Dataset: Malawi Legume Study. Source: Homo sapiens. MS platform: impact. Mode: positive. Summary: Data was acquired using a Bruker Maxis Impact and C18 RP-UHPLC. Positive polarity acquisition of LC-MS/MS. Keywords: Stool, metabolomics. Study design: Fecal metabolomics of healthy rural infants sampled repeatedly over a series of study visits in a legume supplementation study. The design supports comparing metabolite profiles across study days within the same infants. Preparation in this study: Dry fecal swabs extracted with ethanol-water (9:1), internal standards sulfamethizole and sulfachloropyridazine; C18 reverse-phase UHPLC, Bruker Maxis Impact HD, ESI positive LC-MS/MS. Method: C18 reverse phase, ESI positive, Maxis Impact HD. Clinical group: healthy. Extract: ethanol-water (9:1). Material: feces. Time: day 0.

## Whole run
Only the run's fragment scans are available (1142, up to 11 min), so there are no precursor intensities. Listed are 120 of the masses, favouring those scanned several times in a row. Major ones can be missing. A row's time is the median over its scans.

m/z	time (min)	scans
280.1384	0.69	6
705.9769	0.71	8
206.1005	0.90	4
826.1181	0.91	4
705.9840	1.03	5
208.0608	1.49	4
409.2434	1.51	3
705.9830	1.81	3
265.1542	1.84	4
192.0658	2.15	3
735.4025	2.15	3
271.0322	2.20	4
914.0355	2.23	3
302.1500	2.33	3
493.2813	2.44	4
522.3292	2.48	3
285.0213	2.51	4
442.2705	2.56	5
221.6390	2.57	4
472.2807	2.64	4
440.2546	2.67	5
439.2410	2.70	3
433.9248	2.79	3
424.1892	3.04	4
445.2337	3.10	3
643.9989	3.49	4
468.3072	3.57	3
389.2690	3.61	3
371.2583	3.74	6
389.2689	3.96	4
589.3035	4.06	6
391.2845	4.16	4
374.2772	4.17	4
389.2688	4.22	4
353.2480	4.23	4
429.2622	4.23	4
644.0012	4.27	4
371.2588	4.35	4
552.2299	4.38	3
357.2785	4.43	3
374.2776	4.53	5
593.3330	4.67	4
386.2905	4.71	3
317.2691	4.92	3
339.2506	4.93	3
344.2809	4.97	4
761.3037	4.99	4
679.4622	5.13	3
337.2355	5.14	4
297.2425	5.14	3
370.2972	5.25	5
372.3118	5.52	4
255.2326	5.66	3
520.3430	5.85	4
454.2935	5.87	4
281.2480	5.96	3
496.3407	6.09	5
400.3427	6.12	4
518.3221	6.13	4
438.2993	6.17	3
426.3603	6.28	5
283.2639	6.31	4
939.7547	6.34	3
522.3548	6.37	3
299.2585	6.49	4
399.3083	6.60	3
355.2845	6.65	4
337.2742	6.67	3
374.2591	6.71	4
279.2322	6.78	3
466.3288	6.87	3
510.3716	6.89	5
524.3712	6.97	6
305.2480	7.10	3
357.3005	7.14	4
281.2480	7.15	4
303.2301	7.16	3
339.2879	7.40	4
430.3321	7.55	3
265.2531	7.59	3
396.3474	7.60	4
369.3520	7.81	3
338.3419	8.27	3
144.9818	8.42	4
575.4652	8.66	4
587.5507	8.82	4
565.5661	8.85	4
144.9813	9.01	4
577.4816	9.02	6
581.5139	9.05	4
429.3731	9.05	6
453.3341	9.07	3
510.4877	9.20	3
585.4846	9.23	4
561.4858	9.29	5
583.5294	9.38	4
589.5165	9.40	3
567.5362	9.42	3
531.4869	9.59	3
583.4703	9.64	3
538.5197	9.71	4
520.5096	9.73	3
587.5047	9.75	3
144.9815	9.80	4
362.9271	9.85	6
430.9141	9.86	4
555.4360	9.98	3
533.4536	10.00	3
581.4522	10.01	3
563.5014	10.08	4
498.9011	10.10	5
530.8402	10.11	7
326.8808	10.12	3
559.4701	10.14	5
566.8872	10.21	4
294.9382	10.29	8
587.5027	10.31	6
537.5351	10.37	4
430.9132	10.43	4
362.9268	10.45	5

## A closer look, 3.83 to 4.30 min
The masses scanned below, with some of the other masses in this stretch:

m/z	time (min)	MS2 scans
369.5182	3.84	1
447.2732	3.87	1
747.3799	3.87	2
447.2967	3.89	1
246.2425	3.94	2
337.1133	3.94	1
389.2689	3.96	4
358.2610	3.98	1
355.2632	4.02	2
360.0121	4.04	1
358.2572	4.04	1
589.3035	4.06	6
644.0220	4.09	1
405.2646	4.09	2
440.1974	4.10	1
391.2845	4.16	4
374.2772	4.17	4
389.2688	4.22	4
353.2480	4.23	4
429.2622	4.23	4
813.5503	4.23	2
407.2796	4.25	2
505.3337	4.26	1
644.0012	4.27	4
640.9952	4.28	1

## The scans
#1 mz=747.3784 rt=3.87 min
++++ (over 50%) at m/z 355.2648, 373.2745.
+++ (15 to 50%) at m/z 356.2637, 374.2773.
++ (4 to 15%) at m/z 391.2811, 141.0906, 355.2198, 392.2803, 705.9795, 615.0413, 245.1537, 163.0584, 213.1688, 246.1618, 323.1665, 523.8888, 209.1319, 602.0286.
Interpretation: Best ion formula, uncertain: C36H59O16+. A better scan would help confirm this.
Assigned peaks: 141.0906 C8H13O2+; 209.1319 C16H17+; 245.1537 C16H21O2+; 355.2648 C24H35O2+; 373.2745 C24H37O3+

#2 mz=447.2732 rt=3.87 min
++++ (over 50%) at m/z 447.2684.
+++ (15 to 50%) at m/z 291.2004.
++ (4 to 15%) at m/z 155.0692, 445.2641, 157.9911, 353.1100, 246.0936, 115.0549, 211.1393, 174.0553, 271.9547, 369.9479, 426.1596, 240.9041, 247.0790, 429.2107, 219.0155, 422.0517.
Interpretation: Fragments with one fitting formula: 115.0549 C9H7+. No formula scored well. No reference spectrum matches.

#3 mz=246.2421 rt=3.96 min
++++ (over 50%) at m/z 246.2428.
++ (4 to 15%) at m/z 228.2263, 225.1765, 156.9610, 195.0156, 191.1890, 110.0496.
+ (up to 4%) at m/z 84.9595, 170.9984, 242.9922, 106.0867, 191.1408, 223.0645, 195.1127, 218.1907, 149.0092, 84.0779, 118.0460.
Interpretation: Best ion formula, uncertain: C14H32NO2+. A better scan would help confirm this.

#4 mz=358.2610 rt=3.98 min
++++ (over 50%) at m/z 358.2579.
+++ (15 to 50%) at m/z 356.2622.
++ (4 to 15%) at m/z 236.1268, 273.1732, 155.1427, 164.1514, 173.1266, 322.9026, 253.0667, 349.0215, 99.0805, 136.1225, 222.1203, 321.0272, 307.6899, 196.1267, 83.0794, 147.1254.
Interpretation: Best ion formula, uncertain: C19H36NO5+. A better scan would help confirm this.

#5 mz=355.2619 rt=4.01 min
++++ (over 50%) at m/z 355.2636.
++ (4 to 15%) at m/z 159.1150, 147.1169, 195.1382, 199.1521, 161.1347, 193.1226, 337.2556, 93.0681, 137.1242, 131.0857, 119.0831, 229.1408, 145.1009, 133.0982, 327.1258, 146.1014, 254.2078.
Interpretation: Ion formula C24H35O2+; adduct and structure open. A better scan would help confirm this.

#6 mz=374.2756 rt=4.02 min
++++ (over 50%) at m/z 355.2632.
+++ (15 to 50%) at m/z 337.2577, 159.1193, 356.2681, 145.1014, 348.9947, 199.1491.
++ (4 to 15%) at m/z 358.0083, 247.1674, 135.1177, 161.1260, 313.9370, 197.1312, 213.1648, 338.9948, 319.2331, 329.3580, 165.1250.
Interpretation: Fragments with one fitting formula: 145.1014 C11H13+. No formula scored well. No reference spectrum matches.

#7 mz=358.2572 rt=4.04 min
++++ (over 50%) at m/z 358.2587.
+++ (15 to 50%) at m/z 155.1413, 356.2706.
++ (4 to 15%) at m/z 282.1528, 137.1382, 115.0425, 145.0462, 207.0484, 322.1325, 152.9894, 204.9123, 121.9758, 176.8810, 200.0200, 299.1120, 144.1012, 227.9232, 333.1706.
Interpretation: Best ion formula, uncertain: C19H36NO5+. A better scan would help confirm this.

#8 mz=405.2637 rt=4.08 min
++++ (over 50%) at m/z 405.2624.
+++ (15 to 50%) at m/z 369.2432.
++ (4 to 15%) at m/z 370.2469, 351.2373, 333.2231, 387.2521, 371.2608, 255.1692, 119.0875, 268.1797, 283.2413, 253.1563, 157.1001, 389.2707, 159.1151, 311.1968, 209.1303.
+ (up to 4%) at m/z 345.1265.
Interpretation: Ion formula C24H37O5+; adduct and structure open.

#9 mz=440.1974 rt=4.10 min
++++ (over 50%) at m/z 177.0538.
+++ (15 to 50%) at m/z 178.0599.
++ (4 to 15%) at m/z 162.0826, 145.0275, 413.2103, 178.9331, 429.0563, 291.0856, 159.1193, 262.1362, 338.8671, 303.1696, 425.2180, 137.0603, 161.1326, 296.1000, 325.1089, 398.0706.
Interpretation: Best ion formula, uncertain: C27H26N3O3+.
Assigned peaks: 137.0603 C8H9O2+; 145.0275 C9H5O2+; 161.1326 C12H17+; 177.0538 C10H9O3+

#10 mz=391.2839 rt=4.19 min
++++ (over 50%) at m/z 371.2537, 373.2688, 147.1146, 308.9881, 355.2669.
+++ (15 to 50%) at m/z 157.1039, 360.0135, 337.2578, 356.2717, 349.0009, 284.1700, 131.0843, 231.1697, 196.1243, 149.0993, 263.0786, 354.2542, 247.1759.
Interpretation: Best ion formula, uncertain: C24H39O4+. Much of the strong signal is not assigned to this ion.

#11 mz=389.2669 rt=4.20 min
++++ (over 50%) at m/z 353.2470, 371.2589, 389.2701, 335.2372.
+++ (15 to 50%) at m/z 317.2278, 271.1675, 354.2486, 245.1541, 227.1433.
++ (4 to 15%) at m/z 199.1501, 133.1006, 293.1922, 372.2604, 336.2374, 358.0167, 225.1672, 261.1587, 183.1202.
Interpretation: Ion formula C24H37O4+; adduct and structure open. A better scan would help confirm this.
Assigned peaks: 133.1006 C10H13+; 227.1433 C16H19O+; 245.1541 C16H21O2+; 317.2278 C24H29+; 335.2372 C24H31O+; 353.2470 C24H33O2+; 371.2589 C24H35O3+; 389.2701 C24H37O4+ precursor
Possible structures (probability): 0.16 3,12-Diketocholanic acid, CC(CCC(=O)O)C1CCC2C3CCC4CC(=O)CCC4(C)C3CC(=O)C12C as [M+H]+; 0.05 7-Ketodeoxycholic acid, CC(CCC(=O)O)C1CCC2C3C(=O)CC4CC(O)CCC4(C)C3CC(O)C12C as [M+H-H2O]+; 0.79 not listed

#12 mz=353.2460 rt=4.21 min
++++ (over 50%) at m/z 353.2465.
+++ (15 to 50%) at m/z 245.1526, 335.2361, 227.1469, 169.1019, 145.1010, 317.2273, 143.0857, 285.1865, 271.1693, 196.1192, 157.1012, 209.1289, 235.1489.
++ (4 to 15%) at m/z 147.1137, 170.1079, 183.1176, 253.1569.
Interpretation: Best ion formula, uncertain: C24H33O2+. A better scan would help confirm this.
Assigned peaks: 143.0857 C11H11+; 145.1010 C11H13+; 157.1012 C12H13+; 169.1019 C13H13+; 183.1176 C14H15+; 235.1489 C18H19+; 245.1526 C16H21O2+; 271.1693 C18H23O2+; 317.2273 C24H29+; 335.2361 C24H31O+; 353.2465 C24H33O2+ precursor

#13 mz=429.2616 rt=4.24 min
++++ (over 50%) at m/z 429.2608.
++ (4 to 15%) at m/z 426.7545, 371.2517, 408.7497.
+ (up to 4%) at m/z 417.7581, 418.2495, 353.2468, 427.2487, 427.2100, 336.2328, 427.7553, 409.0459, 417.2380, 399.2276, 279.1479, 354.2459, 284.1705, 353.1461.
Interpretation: Best ion formula, uncertain: C24H38NaO5+. A better scan would help confirm this.

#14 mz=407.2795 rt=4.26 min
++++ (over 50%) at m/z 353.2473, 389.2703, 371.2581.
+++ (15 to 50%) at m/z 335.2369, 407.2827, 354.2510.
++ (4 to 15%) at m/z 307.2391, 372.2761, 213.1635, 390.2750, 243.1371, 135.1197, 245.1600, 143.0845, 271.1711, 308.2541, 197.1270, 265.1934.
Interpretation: Ion formula C24H39O5+; adduct and structure open. A better scan would help confirm this.
Assigned peaks: 143.0845 C11H11+; 213.1635 C16H21+; 335.2369 C24H31O+; 353.2473 C24H33O2+; 371.2581 C24H35O3+; 389.2703 C24H37O4+; 407.2827 C24H39O5+ precursor
Possible structures for C24H38O5 [M+H]+ (probability): 0.06 3-alpha-7-beta-12-keto, CC(CCC(=O)O)C1CCC2C3C(O)CC4CC(O)CCC4(C)C3CC(=O)C12C; 0.04 7-Ketodeoxycholic acid, CC(CCC(=O)O)C1CCC2C3C(=O)CC4CC(O)CCC4(C)C3CC(O)C12C; 0.90 not listed

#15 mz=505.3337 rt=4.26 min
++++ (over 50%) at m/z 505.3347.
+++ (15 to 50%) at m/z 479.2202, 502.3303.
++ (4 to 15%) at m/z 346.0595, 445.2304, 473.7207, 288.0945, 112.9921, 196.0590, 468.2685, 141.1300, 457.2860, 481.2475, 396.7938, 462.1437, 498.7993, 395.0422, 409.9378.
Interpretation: Best ion formula, uncertain: C24H50NaO9+. This ion alone may not settle the call.

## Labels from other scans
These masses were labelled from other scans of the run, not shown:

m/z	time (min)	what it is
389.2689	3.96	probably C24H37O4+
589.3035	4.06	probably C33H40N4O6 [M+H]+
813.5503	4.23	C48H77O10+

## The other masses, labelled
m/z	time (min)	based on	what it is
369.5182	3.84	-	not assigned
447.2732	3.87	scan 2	not assigned
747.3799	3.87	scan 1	tentatively C36H59O16+
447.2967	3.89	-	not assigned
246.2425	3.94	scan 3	tentatively C14H32NO2+
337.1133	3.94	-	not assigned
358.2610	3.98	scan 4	tentatively C19H36NO5+
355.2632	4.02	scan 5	probably C24H35O2+
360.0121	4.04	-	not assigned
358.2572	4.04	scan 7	tentatively C19H36NO5+
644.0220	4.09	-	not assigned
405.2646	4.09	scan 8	probably C24H37O5+
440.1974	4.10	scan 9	tentatively C27H26N3O3+
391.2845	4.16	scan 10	tentatively C24H39O4+ (the spectrum may be mixed)
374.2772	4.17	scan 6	not assigned
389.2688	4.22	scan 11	probably C24H37O4+
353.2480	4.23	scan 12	tentatively C24H33O2+
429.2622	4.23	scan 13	tentatively C24H38NaO5+
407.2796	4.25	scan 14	probably C24H39O5+
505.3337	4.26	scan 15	tentatively C24H50NaO9+
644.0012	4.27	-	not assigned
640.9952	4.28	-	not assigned